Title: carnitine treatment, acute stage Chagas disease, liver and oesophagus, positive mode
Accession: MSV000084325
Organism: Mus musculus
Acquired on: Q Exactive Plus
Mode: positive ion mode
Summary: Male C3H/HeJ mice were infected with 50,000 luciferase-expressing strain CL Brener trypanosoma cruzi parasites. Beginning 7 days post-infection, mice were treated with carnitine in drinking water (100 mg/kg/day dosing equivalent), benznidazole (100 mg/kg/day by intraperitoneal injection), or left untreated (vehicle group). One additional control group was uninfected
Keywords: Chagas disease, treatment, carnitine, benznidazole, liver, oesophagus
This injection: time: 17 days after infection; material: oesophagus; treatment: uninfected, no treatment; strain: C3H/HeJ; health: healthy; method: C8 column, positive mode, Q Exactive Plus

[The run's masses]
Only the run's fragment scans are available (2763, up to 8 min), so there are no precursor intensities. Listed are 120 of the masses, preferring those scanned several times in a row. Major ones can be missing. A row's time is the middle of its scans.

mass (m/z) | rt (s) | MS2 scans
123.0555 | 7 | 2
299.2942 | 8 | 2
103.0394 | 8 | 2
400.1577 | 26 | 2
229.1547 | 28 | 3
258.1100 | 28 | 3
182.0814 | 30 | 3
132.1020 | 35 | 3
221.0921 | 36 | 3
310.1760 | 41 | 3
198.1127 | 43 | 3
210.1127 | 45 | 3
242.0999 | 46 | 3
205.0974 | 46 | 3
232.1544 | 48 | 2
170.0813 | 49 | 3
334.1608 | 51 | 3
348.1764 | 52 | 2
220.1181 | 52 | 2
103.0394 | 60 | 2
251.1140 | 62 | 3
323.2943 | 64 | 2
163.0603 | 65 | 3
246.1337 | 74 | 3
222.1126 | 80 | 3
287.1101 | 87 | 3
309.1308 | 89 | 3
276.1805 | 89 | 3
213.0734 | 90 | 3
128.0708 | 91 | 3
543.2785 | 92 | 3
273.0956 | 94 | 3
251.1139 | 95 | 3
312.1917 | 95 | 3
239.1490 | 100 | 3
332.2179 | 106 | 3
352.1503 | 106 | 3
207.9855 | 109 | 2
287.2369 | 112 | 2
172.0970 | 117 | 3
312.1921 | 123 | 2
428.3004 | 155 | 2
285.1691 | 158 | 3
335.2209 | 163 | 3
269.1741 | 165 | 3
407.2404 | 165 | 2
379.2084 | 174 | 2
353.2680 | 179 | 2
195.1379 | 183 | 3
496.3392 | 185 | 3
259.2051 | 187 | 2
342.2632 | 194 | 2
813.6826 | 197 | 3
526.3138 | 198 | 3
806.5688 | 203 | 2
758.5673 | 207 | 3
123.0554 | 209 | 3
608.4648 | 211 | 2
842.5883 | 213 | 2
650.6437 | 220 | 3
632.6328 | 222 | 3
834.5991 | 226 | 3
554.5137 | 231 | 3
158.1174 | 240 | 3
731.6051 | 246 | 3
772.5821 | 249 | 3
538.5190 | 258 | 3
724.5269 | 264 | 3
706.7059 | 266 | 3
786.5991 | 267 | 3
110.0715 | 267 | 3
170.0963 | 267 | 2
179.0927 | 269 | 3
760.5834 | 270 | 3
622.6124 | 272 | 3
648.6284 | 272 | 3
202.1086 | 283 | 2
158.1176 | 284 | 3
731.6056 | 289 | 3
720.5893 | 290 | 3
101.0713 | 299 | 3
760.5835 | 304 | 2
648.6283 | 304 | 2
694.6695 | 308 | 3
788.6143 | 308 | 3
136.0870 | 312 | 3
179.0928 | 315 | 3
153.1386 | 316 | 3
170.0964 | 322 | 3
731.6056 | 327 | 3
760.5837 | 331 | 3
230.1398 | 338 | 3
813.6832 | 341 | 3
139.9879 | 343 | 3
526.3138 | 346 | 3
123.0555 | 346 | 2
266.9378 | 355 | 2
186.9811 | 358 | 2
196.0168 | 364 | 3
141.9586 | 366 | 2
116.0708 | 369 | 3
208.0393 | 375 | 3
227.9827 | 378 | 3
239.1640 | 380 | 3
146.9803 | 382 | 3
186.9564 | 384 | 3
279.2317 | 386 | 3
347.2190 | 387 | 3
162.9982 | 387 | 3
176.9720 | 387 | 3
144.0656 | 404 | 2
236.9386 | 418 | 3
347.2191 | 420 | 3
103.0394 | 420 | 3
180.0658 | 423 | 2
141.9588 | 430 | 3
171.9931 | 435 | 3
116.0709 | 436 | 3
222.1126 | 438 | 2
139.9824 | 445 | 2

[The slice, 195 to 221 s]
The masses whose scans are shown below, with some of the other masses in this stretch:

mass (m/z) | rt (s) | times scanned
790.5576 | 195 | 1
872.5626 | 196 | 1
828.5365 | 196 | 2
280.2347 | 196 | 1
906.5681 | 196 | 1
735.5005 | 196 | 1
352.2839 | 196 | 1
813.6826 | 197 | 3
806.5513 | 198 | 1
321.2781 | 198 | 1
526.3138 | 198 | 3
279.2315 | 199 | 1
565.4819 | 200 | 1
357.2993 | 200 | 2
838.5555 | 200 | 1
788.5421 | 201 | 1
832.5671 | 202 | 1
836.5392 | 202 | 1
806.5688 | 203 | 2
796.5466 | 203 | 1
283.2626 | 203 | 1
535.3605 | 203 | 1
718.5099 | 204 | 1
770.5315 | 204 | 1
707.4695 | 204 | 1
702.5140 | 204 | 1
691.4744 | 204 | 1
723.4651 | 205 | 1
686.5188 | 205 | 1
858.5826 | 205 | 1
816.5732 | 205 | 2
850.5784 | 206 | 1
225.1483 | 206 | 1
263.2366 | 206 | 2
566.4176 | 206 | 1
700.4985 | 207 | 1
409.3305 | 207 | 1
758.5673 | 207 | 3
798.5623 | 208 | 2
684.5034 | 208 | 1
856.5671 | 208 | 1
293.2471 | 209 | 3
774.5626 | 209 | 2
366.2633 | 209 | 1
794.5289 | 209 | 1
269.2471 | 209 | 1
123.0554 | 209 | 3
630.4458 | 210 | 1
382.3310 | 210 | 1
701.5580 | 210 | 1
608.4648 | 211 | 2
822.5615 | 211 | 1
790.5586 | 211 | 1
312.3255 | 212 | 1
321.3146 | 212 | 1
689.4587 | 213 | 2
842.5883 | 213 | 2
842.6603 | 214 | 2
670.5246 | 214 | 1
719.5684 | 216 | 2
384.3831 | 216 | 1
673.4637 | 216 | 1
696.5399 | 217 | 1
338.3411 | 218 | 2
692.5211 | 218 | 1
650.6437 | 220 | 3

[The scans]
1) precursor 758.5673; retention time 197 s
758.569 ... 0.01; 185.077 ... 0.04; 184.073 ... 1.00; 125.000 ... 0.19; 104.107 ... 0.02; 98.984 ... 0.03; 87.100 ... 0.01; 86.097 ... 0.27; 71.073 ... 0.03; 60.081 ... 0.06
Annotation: phosphatidylcholine; PC 34:2; C42H80NO8P; [M+H]+.
Assigned peaks: 60.081 = C3H10N+; 86.097 = C5H12N+; 125.000 = C2H6O4P+; 184.073 = C5H15NO4P+; 758.569 = C42H81NO8P+ precursor

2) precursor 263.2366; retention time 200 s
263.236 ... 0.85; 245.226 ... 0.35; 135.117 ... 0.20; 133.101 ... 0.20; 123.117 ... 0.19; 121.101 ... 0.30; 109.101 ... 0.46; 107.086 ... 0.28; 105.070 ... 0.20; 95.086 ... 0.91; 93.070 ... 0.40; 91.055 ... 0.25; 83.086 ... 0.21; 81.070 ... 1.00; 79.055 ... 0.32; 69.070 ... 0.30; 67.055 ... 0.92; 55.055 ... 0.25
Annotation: The ion is C18H31O+. Estimated probability 1.00.
Assigned peaks: 55.055 = C4H7+; 67.055 = C5H7+; 69.070 = C5H9+; 79.055 = C6H7+; 81.070 = C6H9+; 83.086 = C6H11+; 91.055 = C7H7+; 93.070 = C7H9+; 95.086 = C7H11+; 105.070 = C8H9+; 107.086 = C8H11+; 109.101 = C8H13+; 123.117 = C9H15+; 133.101 = C10H13+; 135.117 = C10H15+; 245.226 = C18H29+ (loss of H2O); 263.236 = C18H31O+ precursor

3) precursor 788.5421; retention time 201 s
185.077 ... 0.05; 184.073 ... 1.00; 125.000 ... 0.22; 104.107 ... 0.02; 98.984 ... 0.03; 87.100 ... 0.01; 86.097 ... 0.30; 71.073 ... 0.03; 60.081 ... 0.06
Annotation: Likely the lipid PS 36:2 (C42H78NO10P, [M+H]+). Estimated probability 0.85.
Assigned peaks: 60.081 = C3H10N+; 86.097 = C5H12N+; 125.000 = C2H6O4P+; 184.073 = C5H15NO4P+

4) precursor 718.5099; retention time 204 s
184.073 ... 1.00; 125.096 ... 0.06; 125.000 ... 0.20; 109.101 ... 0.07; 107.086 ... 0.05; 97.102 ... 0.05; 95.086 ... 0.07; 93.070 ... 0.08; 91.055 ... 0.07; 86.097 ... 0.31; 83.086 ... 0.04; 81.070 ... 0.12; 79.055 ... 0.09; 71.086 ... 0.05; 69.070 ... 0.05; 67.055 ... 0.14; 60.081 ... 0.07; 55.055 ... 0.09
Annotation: Fragments with one fitting formula: 125.096 C8H13O+, 109.101 C8H13+, 107.086 C8H11+, 97.102 C7H13+, 95.086 C7H11+, 93.070 C7H9+, 91.055 C7H7+, 86.097 C5H12N+, 81.070 C6H9+, 79.055 C6H7+, 69.070 C5H9+, 67.055 C5H7+, 60.081 C3H10N+, 55.055 C4H7+. No formula scored well. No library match.

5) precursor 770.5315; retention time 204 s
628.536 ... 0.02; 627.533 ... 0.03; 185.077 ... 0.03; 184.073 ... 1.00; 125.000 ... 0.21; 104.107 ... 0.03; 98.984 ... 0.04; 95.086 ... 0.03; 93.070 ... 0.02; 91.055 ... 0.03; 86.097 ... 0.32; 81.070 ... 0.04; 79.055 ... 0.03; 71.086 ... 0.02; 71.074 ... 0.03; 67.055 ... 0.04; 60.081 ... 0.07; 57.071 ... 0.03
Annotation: Appears at about the same time as scan 3, and together they fit one molecule, C42H78NO10P, as [M+H]+ there and [M+H-H2O]+ here. Without that clue: A weak lead: PC 34:4;O, C42H76NO9P, [M+H]+. Estimated probability 0.69.
Assigned peaks: 60.081 = C3H10N+; 67.055 = C5H7+; 86.097 = C5H12N+; 125.000 = C2H6O4P+; 184.073 = C5H15NO4P+

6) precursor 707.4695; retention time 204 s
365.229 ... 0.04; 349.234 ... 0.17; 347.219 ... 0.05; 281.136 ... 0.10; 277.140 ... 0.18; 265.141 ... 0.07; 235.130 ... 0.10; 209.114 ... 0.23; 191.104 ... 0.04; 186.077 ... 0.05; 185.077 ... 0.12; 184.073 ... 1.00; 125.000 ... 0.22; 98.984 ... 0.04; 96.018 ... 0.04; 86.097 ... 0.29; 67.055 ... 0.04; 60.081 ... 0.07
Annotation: Fragments with one fitting formula: 86.097 C5H12N+, 60.081 C3H10N+. No formula scored well. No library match.

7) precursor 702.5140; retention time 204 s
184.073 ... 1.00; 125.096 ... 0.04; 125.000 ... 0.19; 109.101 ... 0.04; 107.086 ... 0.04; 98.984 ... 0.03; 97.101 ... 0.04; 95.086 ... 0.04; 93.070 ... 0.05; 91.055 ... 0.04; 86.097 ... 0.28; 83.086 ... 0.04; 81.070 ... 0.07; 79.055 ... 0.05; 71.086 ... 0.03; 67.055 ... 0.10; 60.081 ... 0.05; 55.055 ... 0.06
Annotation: Fragments with one fitting formula: 86.097 C5H12N+, 81.070 C6H9+, 79.055 C6H7+, 67.055 C5H7+, 60.081 C3H10N+, 55.055 C4H7+. No formula scored well. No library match.

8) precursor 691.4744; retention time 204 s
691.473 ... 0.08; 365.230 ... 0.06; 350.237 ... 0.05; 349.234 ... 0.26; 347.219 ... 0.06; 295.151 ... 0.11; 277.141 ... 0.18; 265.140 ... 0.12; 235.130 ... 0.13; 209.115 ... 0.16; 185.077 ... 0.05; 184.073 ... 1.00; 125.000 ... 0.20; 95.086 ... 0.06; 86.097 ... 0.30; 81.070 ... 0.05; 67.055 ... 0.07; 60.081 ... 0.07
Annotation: Fragments with one fitting formula: 95.086 C7H11+, 86.097 C5H12N+, 81.070 C6H9+, 67.055 C5H7+, 60.081 C3H10N+. No formula scored well. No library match.

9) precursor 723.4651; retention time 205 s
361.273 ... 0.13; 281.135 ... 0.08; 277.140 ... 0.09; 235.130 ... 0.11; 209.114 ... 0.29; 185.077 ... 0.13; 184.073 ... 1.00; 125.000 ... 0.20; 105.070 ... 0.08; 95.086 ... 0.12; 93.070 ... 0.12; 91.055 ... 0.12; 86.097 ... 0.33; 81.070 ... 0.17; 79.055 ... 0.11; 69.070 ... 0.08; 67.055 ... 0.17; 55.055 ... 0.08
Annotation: Fragments with one fitting formula: 105.070 C8H9+, 95.086 C7H11+, 93.070 C7H9+, 91.055 C7H7+, 86.097 C5H12N+, 81.070 C6H9+, 79.055 C6H7+, 69.070 C5H9+, 67.055 C5H7+, 55.055 C4H7+. No formula scored well. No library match.

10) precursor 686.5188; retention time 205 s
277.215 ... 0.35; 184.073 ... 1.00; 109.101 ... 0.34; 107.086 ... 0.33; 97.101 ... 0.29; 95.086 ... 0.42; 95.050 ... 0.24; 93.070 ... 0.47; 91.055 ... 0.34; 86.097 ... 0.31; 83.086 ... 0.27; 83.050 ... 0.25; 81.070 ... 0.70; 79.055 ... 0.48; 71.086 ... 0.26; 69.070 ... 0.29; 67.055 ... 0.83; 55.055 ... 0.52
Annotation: Fragments with one fitting formula: 109.101 C8H13+, 107.086 C8H11+, 97.101 C7H13+, 95.086 C7H11+, 95.050 C6H7O+, 93.070 C7H9+, 91.055 C7H7+, 86.097 C5H12N+, 83.086 C6H11+, 83.050 C5H7O+, 81.070 C6H9+, 79.055 C6H7+, 71.086 C5H11+, 69.070 C5H9+, 67.055 C5H7+, 55.055 C4H7+. Possible markers: 91.055 (benzyl or tropylium). No formula scored well. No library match.

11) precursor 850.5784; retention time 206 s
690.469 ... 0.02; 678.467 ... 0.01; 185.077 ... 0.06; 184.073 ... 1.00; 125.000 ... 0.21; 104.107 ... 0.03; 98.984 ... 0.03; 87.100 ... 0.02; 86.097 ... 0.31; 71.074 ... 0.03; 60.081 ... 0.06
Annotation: Fragments with one fitting formula: 86.097 C5H12N+, 60.081 C3H10N+. No formula scored well. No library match.

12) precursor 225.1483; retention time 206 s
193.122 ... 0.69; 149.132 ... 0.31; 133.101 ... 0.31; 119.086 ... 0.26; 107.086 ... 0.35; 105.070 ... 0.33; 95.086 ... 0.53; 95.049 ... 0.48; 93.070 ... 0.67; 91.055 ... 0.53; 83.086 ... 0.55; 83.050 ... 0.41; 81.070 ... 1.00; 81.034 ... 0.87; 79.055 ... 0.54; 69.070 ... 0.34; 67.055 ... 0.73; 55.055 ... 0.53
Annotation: Likely formula C13H20O3 ([M+H]+, ion C13H21O3+). Estimated probability 0.85.
Chance of each structure for C13H20O3 [M+H]+: 0.19 methyl 8-(furan-2-yl)octanoate, COC(=O)CCCCCCCc1ccco1; 0.03 Methyl jasmonate, CCC=CCC1C(=O)CCC1CC(=O)OC; 0.78 something else
Assigned peaks: 55.055 = C4H7+; 67.055 = C5H7+; 69.070 = C5H9+; 79.055 = C6H7+; 81.034 = C5H5O+; 81.070 = C6H9+; 83.050 = C5H7O+; 83.086 = C6H11+; 91.055 = C7H7+; 93.070 = C7H9+; 95.049 = C6H7O+; 95.086 = C7H11+; 105.070 = C8H9+; 107.086 = C8H11+; 119.086 = C9H11+; 133.101 = C10H13+ (loss of C3H8O3); 149.132 = C11H17+ (loss of C2H4O3); 193.122 = C12H17O2+ (loss of CH4O)

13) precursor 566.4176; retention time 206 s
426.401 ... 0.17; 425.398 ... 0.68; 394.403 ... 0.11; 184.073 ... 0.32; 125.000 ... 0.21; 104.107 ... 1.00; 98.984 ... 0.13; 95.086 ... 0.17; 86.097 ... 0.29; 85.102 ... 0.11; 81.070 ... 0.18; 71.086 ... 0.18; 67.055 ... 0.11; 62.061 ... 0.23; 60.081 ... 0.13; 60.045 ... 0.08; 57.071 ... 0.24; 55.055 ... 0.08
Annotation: The ion is C29H61NO7P+. Estimated probability 0.99.
Assigned peaks: 55.055 = C4H7+; 57.071 = C4H9+; 60.045 = C2H6NO+; 60.081 = C3H10N+; 62.061 = C2H8NO+; 67.055 = C5H7+; 71.086 = C5H11+; 81.070 = C6H9+; 85.102 = C6H13+; 86.097 = C5H12N+; 95.086 = C7H11+; 98.984 = H4O4P+; 104.107 = C5H14NO+; 125.000 = C2H6O4P+; 184.073 = C5H15NO4P+; 425.398 = C27H53O3+

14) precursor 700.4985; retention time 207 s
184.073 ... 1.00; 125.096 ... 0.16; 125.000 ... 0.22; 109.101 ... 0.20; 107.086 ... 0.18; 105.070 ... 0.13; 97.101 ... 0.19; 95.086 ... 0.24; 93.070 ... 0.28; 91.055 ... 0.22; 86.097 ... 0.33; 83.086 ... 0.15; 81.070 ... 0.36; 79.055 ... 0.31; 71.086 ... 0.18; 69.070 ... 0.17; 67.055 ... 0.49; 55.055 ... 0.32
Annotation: Fragments with one fitting formula: 109.101 C8H13+, 107.086 C8H11+, 105.070 C8H9+, 97.101 C7H13+, 95.086 C7H11+, 93.070 C7H9+, 91.055 C7H7+, 86.097 C5H12N+, 83.086 C6H11+, 81.070 C6H9+, 79.055 C6H7+, 71.086 C5H11+, 69.070 C5H9+, 67.055 C5H7+, 55.055 C4H7+. Possible markers: 91.055 (benzyl or tropylium). No formula scored well. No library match.

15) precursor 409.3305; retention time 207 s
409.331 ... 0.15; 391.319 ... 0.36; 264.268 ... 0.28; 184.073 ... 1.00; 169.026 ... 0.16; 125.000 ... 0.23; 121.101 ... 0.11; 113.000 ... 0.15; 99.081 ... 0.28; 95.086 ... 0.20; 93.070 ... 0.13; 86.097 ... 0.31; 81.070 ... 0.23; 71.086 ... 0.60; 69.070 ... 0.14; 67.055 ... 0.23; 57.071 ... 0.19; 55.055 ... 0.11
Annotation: Fragments with one fitting formula: 99.081 C6H11O+, 95.086 C7H11+, 93.070 C7H9+, 86.097 C5H12N+, 81.070 C6H9+, 71.086 C5H11+, 69.070 C5H9+, 67.055 C5H7+, 57.071 C4H9+, 55.055 C4H7+. No formula scored well. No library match.

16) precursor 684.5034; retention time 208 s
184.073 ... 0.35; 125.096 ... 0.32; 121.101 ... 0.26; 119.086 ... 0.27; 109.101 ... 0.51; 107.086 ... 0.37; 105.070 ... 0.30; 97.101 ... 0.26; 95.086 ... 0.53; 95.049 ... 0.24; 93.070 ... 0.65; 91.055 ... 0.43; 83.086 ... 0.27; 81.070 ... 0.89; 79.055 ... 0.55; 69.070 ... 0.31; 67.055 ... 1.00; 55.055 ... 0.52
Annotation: Candidate ion formulas, none certain: C38H70NO9+, score 0.76. If C38H70NO9+: assigned product ions: 125.096 C8H13O+, 119.086 C9H11+, 109.101 C8H13+, 107.086 C8H11+, 105.070 C8H9+, 97.101 C7H13+, 95.086 C7H11+, 95.049 C6H7O+, 93.070 C7H9+, 91.055 C7H7+, 83.086 C6H11+, 81.070 C6H9+, 79.055 C6H7+, 69.070 C5H9+, 67.055 C5H7+, 55.055 C4H7+. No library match.

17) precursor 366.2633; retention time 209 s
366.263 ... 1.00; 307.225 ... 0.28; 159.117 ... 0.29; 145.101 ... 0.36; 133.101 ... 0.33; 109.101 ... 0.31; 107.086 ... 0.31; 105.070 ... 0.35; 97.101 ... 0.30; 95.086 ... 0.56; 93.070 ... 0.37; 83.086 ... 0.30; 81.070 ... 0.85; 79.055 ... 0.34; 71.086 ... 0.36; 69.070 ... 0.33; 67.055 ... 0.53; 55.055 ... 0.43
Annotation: The ion is C21H36NO4+. Estimated probability 1.00.
Assigned peaks: 55.055 = C4H7+; 67.055 = C5H7+; 69.070 = C5H9+; 71.086 = C5H11+; 79.055 = C6H7+; 81.070 = C6H9+; 83.086 = C6H11+; 93.070 = C7H9+; 95.086 = C7H11+; 97.101 = C7H13+; 105.070 = C8H9+; 107.086 = C8H11+; 109.101 = C8H13+; 133.101 = C10H13+; 145.101 = C11H13+; 159.117 = C12H15+; 366.263 = C21H36NO4+ precursor

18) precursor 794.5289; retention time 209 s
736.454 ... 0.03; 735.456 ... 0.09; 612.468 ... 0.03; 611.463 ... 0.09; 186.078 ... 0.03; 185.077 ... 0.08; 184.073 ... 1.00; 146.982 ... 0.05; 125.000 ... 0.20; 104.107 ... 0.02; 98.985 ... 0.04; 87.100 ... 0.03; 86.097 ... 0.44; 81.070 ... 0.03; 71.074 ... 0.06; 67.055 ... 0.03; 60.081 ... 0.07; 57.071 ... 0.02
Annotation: Fragments with one fitting formula: 86.097 C5H12N+, 60.081 C3H10N+. No formula scored well. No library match.

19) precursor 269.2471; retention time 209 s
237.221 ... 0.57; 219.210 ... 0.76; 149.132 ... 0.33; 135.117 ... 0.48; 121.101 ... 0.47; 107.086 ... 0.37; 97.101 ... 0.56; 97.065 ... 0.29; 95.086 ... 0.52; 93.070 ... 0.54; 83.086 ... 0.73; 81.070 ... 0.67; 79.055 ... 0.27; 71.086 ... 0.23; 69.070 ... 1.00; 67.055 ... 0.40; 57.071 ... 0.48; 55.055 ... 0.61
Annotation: The ion is C17H33O2+. Estimated probability 1.00. Class: Fatty Acyls.
Chance of each structure for C17H34O3 [M+H-H2O]+: 0.07 methyl 7-hydroxyhexadecanoate, CCCCCCCCCC(O)CCCCCC(=O)OC; 0.07 methyl 10-hydroxyhexadecanoate, CCCCCCC(O)CCCCCCCCC(=O)OC; 0.06 methyl 8-hydroxyhexadecanoate, CCCCCCCCC(O)CCCCCCC(=O)OC; 0.05 methyl 6-hydroxyhexadecanoate, CCCCCCCCCCC(O)CCCCC(=O)OC; 0.03 methyl 9-hydroxyhexadecanoate, CCCCCCCC(O)CCCCCCCC(=O)OC; 0.72 something else
Assigned peaks: 55.055 = C4H7+; 57.071 = C4H9+; 67.055 = C5H7+; 69.070 = C5H9+; 71.086 = C5H11+; 79.055 = C6H7+; 81.070 = C6H9+; 83.086 = C6H11+; 93.070 = C7H9+; 95.086 = C7H11+; 97.065 = C6H9O+; 97.101 = C7H13+; 107.086 = C8H11+; 135.117 = C10H15+; 219.210 = C16H27+; 237.221 = C16H29O+ (loss of CH4O)

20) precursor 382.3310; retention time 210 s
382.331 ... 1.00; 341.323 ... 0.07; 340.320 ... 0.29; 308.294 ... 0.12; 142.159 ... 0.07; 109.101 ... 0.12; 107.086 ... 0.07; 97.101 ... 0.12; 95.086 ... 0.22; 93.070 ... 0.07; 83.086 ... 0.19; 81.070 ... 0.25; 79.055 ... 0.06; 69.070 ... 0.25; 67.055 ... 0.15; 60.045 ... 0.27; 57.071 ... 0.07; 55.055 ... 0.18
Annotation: Tentative composition C23H44NO3+. This ion alone may not settle the call. Estimated probability 0.78.
Assigned peaks: 55.055 = C4H7+; 57.071 = C4H9+; 60.045 = C2H6NO+; 67.055 = C5H7+; 69.070 = C5H9+; 79.055 = C6H7+; 81.070 = C6H9+; 83.086 = C6H11+; 93.070 = C7H9+; 95.086 = C7H11+; 97.101 = C7H13+; 107.086 = C8H11+; 109.101 = C8H13+; 142.159 = C9H20N+; 340.320 = C21H42NO2+ (loss of C2H2O); 382.331 = C23H44NO3+ precursor

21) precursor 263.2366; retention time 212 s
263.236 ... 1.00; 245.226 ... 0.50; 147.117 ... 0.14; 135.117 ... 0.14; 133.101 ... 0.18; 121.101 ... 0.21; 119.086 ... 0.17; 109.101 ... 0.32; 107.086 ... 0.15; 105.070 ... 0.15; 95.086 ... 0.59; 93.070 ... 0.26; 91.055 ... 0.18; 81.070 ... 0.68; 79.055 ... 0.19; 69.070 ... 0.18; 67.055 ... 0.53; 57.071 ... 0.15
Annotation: The ion is C18H31O+. Estimated probability 1.00.
Assigned peaks: 57.071 = C4H9+; 67.055 = C5H7+; 69.070 = C5H9+; 79.055 = C6H7+; 81.070 = C6H9+; 91.055 = C7H7+; 93.070 = C7H9+; 95.086 = C7H11+; 105.070 = C8H9+; 107.086 = C8H11+; 109.101 = C8H13+; 119.086 = C9H11+; 133.101 = C10H13+; 135.117 = C10H15+; 147.117 = C11H15+; 245.226 = C18H29+ (loss of H2O); 263.236 = C18H31O+ precursor

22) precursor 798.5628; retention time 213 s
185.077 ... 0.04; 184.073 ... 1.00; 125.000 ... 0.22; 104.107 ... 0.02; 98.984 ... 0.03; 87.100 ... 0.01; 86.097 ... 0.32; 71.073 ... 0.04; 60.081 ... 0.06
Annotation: Lipid PC 36:4;O (C44H80NO9P, [M+H]+); chains and positions are not fixed. Estimated probability 0.95.
Assigned peaks: 60.081 = C3H10N+; 86.097 = C5H12N+; 125.000 = C2H6O4P+; 184.073 = C5H15NO4P+

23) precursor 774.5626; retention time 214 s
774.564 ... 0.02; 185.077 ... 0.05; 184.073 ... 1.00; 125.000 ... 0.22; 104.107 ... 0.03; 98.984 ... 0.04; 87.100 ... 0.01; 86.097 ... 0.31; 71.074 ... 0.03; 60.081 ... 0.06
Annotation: The ion is C42H81NO9P+. Estimated probability 0.95. Class: Glycerophospholipids.
Assigned peaks: 60.081 = C3H10N+; 86.097 = C5H12N+; 125.000 = C2H6O4P+; 184.073 = C5H15NO4P+; 774.564 = C42H81NO9P+ precursor

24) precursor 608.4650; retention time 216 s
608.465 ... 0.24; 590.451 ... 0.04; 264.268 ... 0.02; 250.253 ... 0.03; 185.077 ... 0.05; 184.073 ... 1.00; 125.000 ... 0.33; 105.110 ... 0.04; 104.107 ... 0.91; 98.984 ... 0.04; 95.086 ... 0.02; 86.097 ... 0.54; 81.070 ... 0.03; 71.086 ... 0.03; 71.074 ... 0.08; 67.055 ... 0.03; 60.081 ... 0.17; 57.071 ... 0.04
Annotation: Fragments are those of a lysophosphatidylcholine. Mass fits LPC 24:0, C32H66NO7P, as [M+H]+.
Assigned peaks: 57.071 = C4H9+; 60.081 = C3H10N+; 86.097 = C5H12N+; 98.984 = H4O4P+; 104.107 = C5H14NO+; 125.000 = C2H6O4P+; 184.073 = C5H15NO4P+; 608.465 = C32H67NO7P+ precursor

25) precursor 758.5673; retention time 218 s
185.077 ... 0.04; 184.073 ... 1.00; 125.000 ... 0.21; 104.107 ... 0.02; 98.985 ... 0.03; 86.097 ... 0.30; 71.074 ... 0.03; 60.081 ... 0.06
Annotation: PC 34:2, C42H80NO8P, [M+H]+; phosphatidylcholine by its class-specific fragments.
Assigned peaks: 60.081 = C3H10N+; 86.097 = C5H12N+; 125.000 = C2H6O4P+; 184.073 = C5H15NO4P+

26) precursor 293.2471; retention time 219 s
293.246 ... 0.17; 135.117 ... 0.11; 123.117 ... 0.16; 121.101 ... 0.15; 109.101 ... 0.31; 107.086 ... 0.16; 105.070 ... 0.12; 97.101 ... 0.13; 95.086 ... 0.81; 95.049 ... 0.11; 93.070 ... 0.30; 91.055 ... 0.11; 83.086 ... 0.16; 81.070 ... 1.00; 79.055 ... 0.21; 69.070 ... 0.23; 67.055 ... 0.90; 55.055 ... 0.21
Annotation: The ion is C19H33O2+. Estimated probability 1.00.
Assigned peaks: 55.055 = C4H7+; 67.055 = C5H7+; 69.070 = C5H9+; 79.055 = C6H7+; 81.070 = C6H9+; 83.086 = C6H11+; 91.055 = C7H7+; 93.070 = C7H9+; 95.049 = C6H7O+; 95.086 = C7H11+; 97.101 = C7H13+; 105.070 = C8H9+; 107.086 = C8H11+; 109.101 = C8H13+; 123.117 = C9H15+; 135.117 = C10H15+; 293.246 = C19H33O2+ precursor

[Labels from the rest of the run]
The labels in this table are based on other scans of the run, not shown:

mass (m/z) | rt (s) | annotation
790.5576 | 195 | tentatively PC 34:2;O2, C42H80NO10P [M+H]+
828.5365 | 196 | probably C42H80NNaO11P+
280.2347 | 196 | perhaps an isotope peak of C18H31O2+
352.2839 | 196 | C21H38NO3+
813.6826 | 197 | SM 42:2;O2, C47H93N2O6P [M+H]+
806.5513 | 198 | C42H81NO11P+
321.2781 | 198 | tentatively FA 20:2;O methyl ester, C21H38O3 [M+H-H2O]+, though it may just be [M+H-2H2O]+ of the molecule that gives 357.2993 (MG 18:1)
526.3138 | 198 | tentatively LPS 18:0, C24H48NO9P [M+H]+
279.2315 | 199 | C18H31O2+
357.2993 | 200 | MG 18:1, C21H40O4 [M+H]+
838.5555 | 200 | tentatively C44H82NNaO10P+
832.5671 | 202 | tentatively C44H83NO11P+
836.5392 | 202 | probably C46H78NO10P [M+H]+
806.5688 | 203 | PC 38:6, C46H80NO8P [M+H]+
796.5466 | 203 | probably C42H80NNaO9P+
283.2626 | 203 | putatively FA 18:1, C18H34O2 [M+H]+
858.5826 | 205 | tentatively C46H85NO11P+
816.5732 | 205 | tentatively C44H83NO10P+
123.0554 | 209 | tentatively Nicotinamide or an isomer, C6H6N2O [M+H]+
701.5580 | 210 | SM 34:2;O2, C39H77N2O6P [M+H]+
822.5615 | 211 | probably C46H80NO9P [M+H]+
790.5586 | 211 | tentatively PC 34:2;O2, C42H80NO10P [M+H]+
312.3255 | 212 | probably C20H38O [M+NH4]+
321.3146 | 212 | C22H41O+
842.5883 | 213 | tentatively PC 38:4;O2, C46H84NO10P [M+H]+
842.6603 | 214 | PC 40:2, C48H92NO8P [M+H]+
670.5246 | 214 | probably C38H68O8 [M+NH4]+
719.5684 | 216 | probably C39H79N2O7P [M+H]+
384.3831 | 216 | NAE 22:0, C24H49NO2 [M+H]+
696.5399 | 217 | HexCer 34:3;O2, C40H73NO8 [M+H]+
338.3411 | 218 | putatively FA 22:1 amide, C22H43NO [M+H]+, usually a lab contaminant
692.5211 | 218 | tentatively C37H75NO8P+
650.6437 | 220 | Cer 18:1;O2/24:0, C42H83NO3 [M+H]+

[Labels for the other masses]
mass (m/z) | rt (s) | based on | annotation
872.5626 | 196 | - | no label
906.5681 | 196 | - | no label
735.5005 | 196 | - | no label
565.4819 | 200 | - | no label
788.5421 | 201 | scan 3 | likely PS 36:2, C42H78NO10P [M+H]+
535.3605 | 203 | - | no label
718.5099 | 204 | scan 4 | no label
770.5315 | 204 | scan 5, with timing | tentatively PC 34:4;O, C42H76NO9P [M+H]+, though it may just be [M+H-H2O]+ of the molecule that gives 788.5421 (likely PS 36:2)
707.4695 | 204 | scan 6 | no label
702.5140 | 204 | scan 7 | no label
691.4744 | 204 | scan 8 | no label
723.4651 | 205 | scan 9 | no label
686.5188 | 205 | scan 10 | no label
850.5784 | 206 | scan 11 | no label
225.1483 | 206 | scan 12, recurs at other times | probably C13H20O3 [M+H]+ (perhaps background, or a peak's tail)
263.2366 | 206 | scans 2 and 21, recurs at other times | C18H31O+ (perhaps background, or a peak's tail)
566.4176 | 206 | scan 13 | C29H61NO7P+
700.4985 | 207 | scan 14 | no label
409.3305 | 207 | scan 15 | no label
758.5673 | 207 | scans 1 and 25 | PC 34:2, C42H80NO8P [M+H]+
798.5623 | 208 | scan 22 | PC 36:4;O, C44H80NO9P [M+H]+
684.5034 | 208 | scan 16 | no label
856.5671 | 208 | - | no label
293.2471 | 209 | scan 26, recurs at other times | C19H33O2+ (perhaps background, or a peak's tail)
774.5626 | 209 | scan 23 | C42H81NO9P+
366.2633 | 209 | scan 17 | C21H36NO4+
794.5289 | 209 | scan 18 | no label
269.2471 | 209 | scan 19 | C17H33O2+
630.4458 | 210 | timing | probably [M+Na]+ of the molecule that gives 608.4648 (LPC 24:0)
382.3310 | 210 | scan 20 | tentatively C23H44NO3+
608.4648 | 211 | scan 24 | LPC 24:0, C32H66NO7P [M+H]+
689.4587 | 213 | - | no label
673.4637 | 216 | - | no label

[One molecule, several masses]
- At 211 s, 2 masses probably come from one molecule, LPC 24:0 (C32H66NO7P): 608.4648 [M+H]+ and 630.4458 [M+Na]+.